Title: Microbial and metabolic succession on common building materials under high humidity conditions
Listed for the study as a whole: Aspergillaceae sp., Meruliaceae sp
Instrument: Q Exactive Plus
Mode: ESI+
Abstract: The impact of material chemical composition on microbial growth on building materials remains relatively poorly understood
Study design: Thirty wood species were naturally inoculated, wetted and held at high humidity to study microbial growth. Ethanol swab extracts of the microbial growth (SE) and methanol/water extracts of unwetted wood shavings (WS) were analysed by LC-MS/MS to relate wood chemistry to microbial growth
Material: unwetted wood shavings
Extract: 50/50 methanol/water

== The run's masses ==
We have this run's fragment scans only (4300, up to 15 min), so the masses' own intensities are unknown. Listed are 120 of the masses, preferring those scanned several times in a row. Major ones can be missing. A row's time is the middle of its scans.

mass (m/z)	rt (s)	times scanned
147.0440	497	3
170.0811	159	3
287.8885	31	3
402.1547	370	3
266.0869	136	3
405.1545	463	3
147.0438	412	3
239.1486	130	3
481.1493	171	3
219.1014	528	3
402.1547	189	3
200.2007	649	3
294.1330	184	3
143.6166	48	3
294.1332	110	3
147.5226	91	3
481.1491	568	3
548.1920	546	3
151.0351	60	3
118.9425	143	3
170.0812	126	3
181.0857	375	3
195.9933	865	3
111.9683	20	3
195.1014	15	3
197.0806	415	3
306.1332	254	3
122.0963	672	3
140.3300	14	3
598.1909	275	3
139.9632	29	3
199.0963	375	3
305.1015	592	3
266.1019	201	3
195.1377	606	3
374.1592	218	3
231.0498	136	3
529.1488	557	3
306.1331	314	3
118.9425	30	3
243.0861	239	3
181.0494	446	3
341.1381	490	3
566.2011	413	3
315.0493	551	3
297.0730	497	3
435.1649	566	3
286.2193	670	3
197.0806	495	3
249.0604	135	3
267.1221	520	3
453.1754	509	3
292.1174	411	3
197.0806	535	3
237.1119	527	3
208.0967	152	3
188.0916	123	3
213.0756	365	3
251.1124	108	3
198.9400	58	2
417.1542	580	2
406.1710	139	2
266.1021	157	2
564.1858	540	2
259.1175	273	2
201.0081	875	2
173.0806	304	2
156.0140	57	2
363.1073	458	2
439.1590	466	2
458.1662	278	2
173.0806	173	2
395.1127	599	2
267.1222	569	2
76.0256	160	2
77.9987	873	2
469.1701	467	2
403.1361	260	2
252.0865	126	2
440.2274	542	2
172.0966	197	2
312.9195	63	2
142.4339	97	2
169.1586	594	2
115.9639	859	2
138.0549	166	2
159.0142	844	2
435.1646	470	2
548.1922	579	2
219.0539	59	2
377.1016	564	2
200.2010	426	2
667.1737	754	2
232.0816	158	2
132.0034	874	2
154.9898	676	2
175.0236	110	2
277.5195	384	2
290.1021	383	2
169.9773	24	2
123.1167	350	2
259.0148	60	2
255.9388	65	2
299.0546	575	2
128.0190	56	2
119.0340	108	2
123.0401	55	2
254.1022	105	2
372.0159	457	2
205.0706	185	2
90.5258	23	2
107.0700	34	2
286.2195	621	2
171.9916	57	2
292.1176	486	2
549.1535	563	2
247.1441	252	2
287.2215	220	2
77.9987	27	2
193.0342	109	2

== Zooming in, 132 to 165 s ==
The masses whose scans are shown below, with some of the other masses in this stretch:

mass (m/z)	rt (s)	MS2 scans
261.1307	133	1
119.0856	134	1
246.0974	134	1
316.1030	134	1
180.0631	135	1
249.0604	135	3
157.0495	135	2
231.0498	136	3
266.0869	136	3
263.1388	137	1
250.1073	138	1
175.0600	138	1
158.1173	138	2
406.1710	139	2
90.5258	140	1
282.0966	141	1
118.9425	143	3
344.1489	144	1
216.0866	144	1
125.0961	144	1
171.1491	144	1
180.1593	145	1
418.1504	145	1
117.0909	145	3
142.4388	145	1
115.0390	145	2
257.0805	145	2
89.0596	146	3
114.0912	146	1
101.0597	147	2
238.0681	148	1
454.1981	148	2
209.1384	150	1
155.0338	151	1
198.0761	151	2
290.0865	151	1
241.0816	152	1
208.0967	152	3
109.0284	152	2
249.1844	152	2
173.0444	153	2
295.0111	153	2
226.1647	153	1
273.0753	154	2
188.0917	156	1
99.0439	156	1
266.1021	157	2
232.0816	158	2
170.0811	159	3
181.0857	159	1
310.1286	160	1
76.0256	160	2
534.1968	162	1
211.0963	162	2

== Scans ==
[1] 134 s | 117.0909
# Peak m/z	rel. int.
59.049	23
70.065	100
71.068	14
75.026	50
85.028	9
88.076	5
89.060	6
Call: Small ions: 89.060 C4H9O2+, 70.065 C4H8N+, 59.049 C3H7O+. Possible markers: 70.065 (proline immonium).

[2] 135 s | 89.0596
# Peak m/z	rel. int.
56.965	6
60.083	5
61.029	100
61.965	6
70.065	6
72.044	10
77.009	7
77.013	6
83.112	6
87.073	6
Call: [M+H]+ of C4H8O2; best candidate, uncertain: Ethyl acetate, CCOC(C)=O. A better scan would help confirm this.
Annotated peaks: 61.029 C2H5O2+
Structure candidates for C4H8O2 [M+H]+, most likely first: Ethyl acetate, CCOC(C)=O: 0.68 | not listed: 0.32

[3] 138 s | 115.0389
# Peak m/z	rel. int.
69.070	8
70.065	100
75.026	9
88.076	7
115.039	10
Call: No annotation.

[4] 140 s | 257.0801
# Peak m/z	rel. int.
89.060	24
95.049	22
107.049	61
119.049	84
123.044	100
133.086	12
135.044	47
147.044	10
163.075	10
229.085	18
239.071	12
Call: The ion is C15H13O4+.
Annotated peaks: 239.071 C15H11O3+ | 229.085 C14H13O3+ | 147.044 C9H7O2+ | 135.044 C8H7O2+ | 123.044 C7H7O2+ | 119.049 C8H7O+ | 107.049 C7H7O+ | 95.049 C6H7O+

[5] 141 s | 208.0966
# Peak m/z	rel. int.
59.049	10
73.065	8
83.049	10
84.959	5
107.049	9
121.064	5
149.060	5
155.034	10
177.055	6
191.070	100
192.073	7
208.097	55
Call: The ion is C11H14NO3+.
Annotated peaks: 208.097 C11H14NO3+ (precursor) | 191.070 C11H11O3+ | 177.055 C10H9O3+ | 149.060 C9H9O2+ | 121.064 C8H9O+ | 107.049 C7H7O+ | 83.049 C5H7O+ | 73.065 C4H9O+ | 59.049 C3H7O+

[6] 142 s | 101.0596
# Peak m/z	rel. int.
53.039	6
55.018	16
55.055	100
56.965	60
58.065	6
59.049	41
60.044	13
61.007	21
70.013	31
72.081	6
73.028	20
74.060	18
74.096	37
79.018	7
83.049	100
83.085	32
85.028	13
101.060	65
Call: Ion C5H9O2+, likely [M+H]+ of C5H8O2; structure open.
Annotated peaks: 101.060 C5H9O2+ (precursor) | 85.028 C4H5O2+ | 83.049 C5H7O+ | 73.028 C3H5O2+ | 59.049 C3H7O+ | 55.055 C4H7+ | 55.018 C3H3O+ | 53.039 C4H5+
Structure candidates for C5H8O2 [M+H]+, most likely first: Acetylacetone, CC(=O)CC(C)=O: 0.25 | 4-Oxopentanal, CC(=O)CCC=O: 0.11 | Glutaraldehyde, O=CCCCC=O: 0.07 | 5-valerolactone, O=C1CCCCO1: 0.06 | not listed: 0.51

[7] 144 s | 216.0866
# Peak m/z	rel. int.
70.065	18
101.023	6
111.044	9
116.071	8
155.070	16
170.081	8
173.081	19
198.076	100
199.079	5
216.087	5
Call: [M+H]+ of C9H13NO5, probably Succinyl-L-proline, O=C(O)CCC(=O)N1CCCC1C(=O)O. Class: Carboxylic acids and derivatives.
Annotated peaks: 216.087 C9H14NO5+ (precursor) | 198.076 C9H12NO4+ | 173.081 C8H13O4+ | 170.081 C8H12NO3+ | 155.070 C8H11O3+ | 116.071 C5H10NO2+ (piece *N1CCCC1C(=O)O) | 111.044 C6H7O2+ | 101.023 C4H5O3+ (piece *C(=O)CCC(=O)O) | 70.065 C4H8N+ pyrrolinium (proline/pyrrolidine immonium)
Structure candidates for C9H13NO5 [M+H]+, most likely first: Succinyl-L-proline, O=C(O)CCC(=O)N1CCCC1C(=O)O: 0.73 | not listed: 0.27

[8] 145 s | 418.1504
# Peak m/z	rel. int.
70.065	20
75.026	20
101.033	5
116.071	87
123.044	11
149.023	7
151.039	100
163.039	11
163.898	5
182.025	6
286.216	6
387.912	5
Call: Small ions: 123.044 C7H7O2+, 116.071 C5H10NO2+, 70.065 C4H8N+. Possible markers: 70.065 (proline immonium). Tentative formulas, best first: C16H29NNaO8S+ 0.16; C22H28NO3S2+ 0.16.

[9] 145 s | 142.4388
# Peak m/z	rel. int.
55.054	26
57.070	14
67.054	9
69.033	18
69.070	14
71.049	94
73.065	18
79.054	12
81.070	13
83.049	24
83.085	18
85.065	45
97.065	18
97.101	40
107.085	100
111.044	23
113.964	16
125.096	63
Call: Unknown.

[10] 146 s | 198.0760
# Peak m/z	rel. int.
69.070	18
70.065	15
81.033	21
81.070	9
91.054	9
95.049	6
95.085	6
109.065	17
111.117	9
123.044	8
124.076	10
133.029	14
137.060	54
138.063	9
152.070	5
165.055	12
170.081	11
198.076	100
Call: The ion is C9H12NO4+.
Annotated peaks: 198.076 C9H12NO4+ (precursor) | 170.081 C8H12NO3+ | 152.070 C8H10NO2+ | 137.060 C8H9O2+ | 133.029 C8H5O2+ | 124.076 C7H10NO+ | 123.044 C7H7O2+ | 109.065 C7H9O+ | 95.085 C7H11+ | 95.049 C6H7O+ | 91.054 C7H7+ | 81.070 C6H9+ | 81.033 C5H5O+ | 70.065 C4H8N+ | 69.070 C5H9+

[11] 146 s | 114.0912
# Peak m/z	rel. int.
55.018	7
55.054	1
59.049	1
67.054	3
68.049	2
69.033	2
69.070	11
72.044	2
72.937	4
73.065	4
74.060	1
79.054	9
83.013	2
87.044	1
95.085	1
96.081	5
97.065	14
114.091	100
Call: The ion is C6H12NO+.
Annotated peaks: 114.091 C6H12NO+ (precursor) | 97.065 C6H9O+ | 96.081 C6H10N+ | 79.054 C6H7+ | 74.060 C3H8NO+ | 73.065 C4H9O+ | 72.044 C3H6NO+ | 69.070 C5H9+ | 69.033 C4H5O+ | 68.049 C4H6N+ | 67.054 C5H7+ | 59.049 C3H7O+ | 55.054 C4H7+ | 55.018 C3H3O+

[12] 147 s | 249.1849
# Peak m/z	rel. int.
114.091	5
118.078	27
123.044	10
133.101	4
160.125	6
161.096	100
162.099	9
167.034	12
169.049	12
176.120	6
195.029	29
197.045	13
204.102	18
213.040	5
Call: The ion is C16H25O2+.
Annotated peaks: 161.096 C11H13O+ | 133.101 C10H13+ | 123.044 C7H7O2+ | 118.078 C9H10+•

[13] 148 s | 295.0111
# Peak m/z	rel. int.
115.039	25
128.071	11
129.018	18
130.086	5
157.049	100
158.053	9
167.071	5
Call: Small ions: 157.049 C7H9O4+, 129.018 C5H5O4+, 115.039 C5H7O3+.

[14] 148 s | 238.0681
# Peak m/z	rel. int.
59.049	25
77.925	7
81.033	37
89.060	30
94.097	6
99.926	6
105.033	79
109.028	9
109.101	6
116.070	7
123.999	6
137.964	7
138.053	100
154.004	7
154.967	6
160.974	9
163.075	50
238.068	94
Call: Appears at about the same time as scan 7, and together they fit one molecule, C9H13NO5, as [M+H]+ there and [M+Na]+ here. So this ion is probably C9H13NNaO5+.
Annotated peaks: 238.068 C9H13NNaO5+ (precursor) | 138.053 C5H9NNaO2+ | 116.070 C5H10NO2+ | 109.028 C6H5O2+ | 105.033 C7H5O+ | 89.060 C4H9O2+ | 81.033 C5H5O+ | 59.049 C3H7O+

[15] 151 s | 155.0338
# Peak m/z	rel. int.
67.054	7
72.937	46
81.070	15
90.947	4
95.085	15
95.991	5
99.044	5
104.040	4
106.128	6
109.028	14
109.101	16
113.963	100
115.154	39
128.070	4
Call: The ion is C7H7O4+. Some main peaks are unassigned, so the spectrum may be mixed.

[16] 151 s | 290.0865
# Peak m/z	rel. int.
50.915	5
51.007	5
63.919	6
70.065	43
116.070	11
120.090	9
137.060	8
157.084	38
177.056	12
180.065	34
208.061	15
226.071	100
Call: Ion C11H16NO8+, likely [M+H]+ of C11H15NO8; structure open. Class: Carboxylic acids and derivatives.
Annotated peaks: 226.071 C10H12NO5+ | 180.065 C9H10NO3+ | 137.060 C8H9O2+ | 116.070 C5H10NO2+ | 70.065 C4H8N+
Structure candidates for C11H15NO8 [M+H]+, most likely first: O=C(O)CC(O)(CC(=O)N1CCCC1C(=O)O)C(=O)O (in silico): 0.13 | O=C(O)CC(O)(CC(=O)O)C(=O)N1CCCC1C(=O)O (in silico): 0.08 | O=C(O)CC(CC(=O)O)(OC(=O)C1CCCN1)C(=O)O: 0.05 | O=C1OC(C(O)(CO)N2CCCC2C(=O)O)C(O)=C1O: 0.03 | not listed: 0.71

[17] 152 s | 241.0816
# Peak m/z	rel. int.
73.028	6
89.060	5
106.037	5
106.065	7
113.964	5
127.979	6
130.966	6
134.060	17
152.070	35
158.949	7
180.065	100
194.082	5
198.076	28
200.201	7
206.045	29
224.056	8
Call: The ion is C10H13N2O5+.
Annotated peaks: 224.056 C10H10NO5+ | 206.045 C10H8NO4+ | 198.076 C9H12NO4+ | 180.065 C9H10NO3+ | 152.070 C8H10NO2+ | 134.060 C8H8NO+ | 106.065 C7H8N+ | 89.060 C4H9O2+ | 73.028 C3H5O2+

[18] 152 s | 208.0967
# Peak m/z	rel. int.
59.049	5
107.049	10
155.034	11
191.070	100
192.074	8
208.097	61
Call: The ion is C11H14NO3+.
Annotated peaks: 208.097 C11H14NO3+ (precursor) | 191.070 C11H11O3+ | 107.049 C7H7O+ | 59.049 C3H7O+

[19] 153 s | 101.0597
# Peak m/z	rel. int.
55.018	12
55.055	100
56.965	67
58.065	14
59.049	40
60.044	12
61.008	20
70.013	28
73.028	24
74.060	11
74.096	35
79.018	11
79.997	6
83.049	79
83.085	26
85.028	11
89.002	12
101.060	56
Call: Ion C5H9O2+, likely [M+H]+ of C5H8O2; structure open.
Annotated peaks: 101.060 C5H9O2+ (precursor) | 85.028 C4H5O2+ | 83.049 C5H7O+ | 73.028 C3H5O2+ | 59.049 C3H7O+ | 55.055 C4H7+ | 55.018 C3H3O+
Structure candidates for C5H8O2 [M+H]+, most likely first: Acetylacetone, CC(=O)CC(C)=O: 0.13 | 4-Oxopentanal, CC(=O)CCC=O: 0.11 | Glutaraldehyde, O=CCCCC=O: 0.07 | 5-valerolactone, O=C1CCCCO1: 0.06 | not listed: 0.63

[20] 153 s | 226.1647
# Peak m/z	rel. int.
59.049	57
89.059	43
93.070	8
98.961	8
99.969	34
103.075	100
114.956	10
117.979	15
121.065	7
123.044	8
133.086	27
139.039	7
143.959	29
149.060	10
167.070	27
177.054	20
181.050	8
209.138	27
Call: Best ion formula, uncertain: C9H24NO5+. Another ion of the same compound would help confirm this.
Annotated peaks: 209.138 C9H21O5+ | 133.086 C6H13O3+ | 121.065 C8H9O+ | 103.075 C5H11O2+ | 93.070 C7H9+ | 89.059 C4H9O2+ | 59.049 C3H7O+

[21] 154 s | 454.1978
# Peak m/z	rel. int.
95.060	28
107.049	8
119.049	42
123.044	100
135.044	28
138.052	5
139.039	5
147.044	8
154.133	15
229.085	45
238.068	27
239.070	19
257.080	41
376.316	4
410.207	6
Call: Small ions: 154.133 C8H16N3+, 139.039 C7H7O3+, 123.044 C7H7O2+, 107.049 C7H7O+, 95.060 C5H7N2+. Tentative formulas, best first: C24H28N3O6+ 0.14.

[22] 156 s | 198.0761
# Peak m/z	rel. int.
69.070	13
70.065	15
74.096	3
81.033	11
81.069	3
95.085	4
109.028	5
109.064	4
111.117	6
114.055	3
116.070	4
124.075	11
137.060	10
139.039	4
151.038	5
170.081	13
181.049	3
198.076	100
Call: The ion is C9H12NO4+.
Annotated peaks: 198.076 C9H12NO4+ (precursor) | 181.049 C9H9O4+ | 170.081 C8H12NO3+ | 151.038 C8H7O3+ | 139.039 C7H7O3+ | 137.060 C8H9O2+ | 124.075 C7H10NO+ | 116.070 C5H10NO2+ | 114.055 C5H8NO2+ | 109.064 C7H9O+ | 109.028 C6H5O2+ | 95.085 C7H11+ | 81.069 C6H9+ | 81.033 C5H5O+ | 70.065 C4H8N+ | 69.070 C5H9+

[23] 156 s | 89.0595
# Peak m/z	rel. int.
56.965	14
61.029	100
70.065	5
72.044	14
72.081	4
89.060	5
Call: The ion is C4H9O2+. Possibly formed in the source.
Annotated peaks: 89.060 C4H9O2+ (precursor) | 61.029 C2H5O2+

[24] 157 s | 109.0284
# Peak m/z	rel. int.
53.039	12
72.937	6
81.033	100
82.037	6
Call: The ion is C6H5O2+. Possibly formed in the source.
Annotated peaks: 81.033 C5H5O+ | 53.039 C4H5+

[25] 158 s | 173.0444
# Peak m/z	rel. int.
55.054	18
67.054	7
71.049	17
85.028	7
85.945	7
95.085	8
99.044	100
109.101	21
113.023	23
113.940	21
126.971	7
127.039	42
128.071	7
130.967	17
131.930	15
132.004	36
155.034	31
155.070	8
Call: The ion is C7H9O5+.
Annotated peaks: 155.034 C7H7O4+ | 127.039 C6H7O3+ | 113.023 C5H5O3+ | 99.044 C5H7O2+ | 85.028 C4H5O2+ | 71.049 C4H7O+ | 67.054 C5H7+ | 55.054 C4H7+

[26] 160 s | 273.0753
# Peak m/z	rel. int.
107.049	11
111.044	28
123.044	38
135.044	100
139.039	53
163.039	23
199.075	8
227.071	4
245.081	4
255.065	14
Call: Level 3: related to the [M+H]+ ion of Dihydrodaidzein, O=C1c2ccc(O)cc2OCC1c1ccc(O)cc1, with +O (+15.9949 Da). So [M+H]+ of C15H12O5. Probably an extra oxygen (hydroxylated or oxidized form); the site is not known. Treat the relationship as a lead only.
Annotated peaks: 255.065 C15H11O4+ | 245.081 C14H13O4+ | 199.075 C13H11O2+ | 163.039 C9H7O3+ | 139.039 C7H7O3+ | 135.044 C8H7O2+ | 123.044 C7H7O2+ | 111.044 C6H7O2+ | 107.049 C7H7O+

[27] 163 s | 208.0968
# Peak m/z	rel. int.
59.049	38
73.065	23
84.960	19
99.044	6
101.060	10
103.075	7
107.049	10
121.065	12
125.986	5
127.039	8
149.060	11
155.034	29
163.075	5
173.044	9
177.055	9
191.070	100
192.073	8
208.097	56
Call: The ion is C11H14NO3+.
Annotated peaks: 208.097 C11H14NO3+ (precursor) | 191.070 C11H11O3+ | 177.055 C10H9O3+ | 163.075 C10H11O2+ | 149.060 C9H9O2+ | 127.039 C6H7O3+ | 121.065 C8H9O+ | 107.049 C7H7O+ | 103.075 C5H11O2+ | 101.060 C5H9O2+ | 99.044 C5H7O2+ | 73.065 C4H9O+ | 59.049 C3H7O+

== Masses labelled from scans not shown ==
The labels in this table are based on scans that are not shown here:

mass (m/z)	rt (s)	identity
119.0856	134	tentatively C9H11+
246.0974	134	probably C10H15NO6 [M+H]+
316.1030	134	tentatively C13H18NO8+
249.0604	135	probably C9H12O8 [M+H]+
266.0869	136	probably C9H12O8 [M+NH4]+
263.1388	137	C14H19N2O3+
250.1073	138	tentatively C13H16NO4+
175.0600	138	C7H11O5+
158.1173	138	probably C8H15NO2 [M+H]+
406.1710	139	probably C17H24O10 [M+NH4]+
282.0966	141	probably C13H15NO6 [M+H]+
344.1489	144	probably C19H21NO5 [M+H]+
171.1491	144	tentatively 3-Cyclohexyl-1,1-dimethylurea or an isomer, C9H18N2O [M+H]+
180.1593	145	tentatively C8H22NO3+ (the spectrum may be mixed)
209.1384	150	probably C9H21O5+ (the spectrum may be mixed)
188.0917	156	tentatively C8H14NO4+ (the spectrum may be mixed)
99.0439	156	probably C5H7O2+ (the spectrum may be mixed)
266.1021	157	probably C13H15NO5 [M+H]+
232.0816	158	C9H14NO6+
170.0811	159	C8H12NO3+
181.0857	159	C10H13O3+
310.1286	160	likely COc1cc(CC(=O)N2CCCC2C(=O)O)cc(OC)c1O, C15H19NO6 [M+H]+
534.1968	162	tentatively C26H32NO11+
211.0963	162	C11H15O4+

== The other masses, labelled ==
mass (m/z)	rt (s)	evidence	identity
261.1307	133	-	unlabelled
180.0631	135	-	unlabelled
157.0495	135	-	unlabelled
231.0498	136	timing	probably [M+H-H2O]+ of the molecule that gives 249.0604 (C9H12O8)
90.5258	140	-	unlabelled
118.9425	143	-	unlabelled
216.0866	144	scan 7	likely Succinyl-L-proline, C9H13NO5 [M+H]+
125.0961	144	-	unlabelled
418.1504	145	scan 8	unlabelled
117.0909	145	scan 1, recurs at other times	unlabelled (perhaps background, or a peak's tail)
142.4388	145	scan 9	unlabelled
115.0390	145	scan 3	unlabelled
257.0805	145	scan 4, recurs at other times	C15H13O4+ (perhaps background, or a peak's tail)
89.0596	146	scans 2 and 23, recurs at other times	tentatively Ethyl acetate, C4H8O2 [M+H]+, usually a lab contaminant (perhaps background, or a peak's tail)
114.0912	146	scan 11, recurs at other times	C6H12NO+ (perhaps background, or a peak's tail)
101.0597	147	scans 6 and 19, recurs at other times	probably C5H8O2 [M+H]+ (perhaps background, or a peak's tail)
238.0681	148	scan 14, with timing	probably [M+Na]+ of the molecule that gives 216.0866 (likely Succinyl-L-proline)
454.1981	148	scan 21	unlabelled
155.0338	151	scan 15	probably C7H7O4+ (the spectrum may be mixed)
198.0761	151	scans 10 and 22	C9H12NO4+
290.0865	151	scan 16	probably C11H15NO8 [M+H]+
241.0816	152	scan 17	C10H13N2O5+
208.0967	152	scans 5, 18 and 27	C11H14NO3+
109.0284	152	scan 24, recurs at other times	C6H5O2+ (perhaps background, or a peak's tail)
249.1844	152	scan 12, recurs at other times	C16H25O2+ (perhaps background, or a peak's tail)
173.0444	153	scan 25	C7H9O5+
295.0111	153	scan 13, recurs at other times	unlabelled (perhaps background, or a peak's tail)
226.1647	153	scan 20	tentatively C9H24NO5+
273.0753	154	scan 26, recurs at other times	probably C15H12O5 [M+H]+ (perhaps background, or a peak's tail)
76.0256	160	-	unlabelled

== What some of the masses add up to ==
- At 135 s, 2 masses probably come from one molecule, C9H12O8: 249.0604 [M+H]+ and 231.0498 [M+H-H2O]+.
- At 144 s, 2 masses probably come from one molecule, likely Succinyl-L-proline (C9H13NO5): 216.0866 [M+H]+ and 238.0681 [M+Na]+.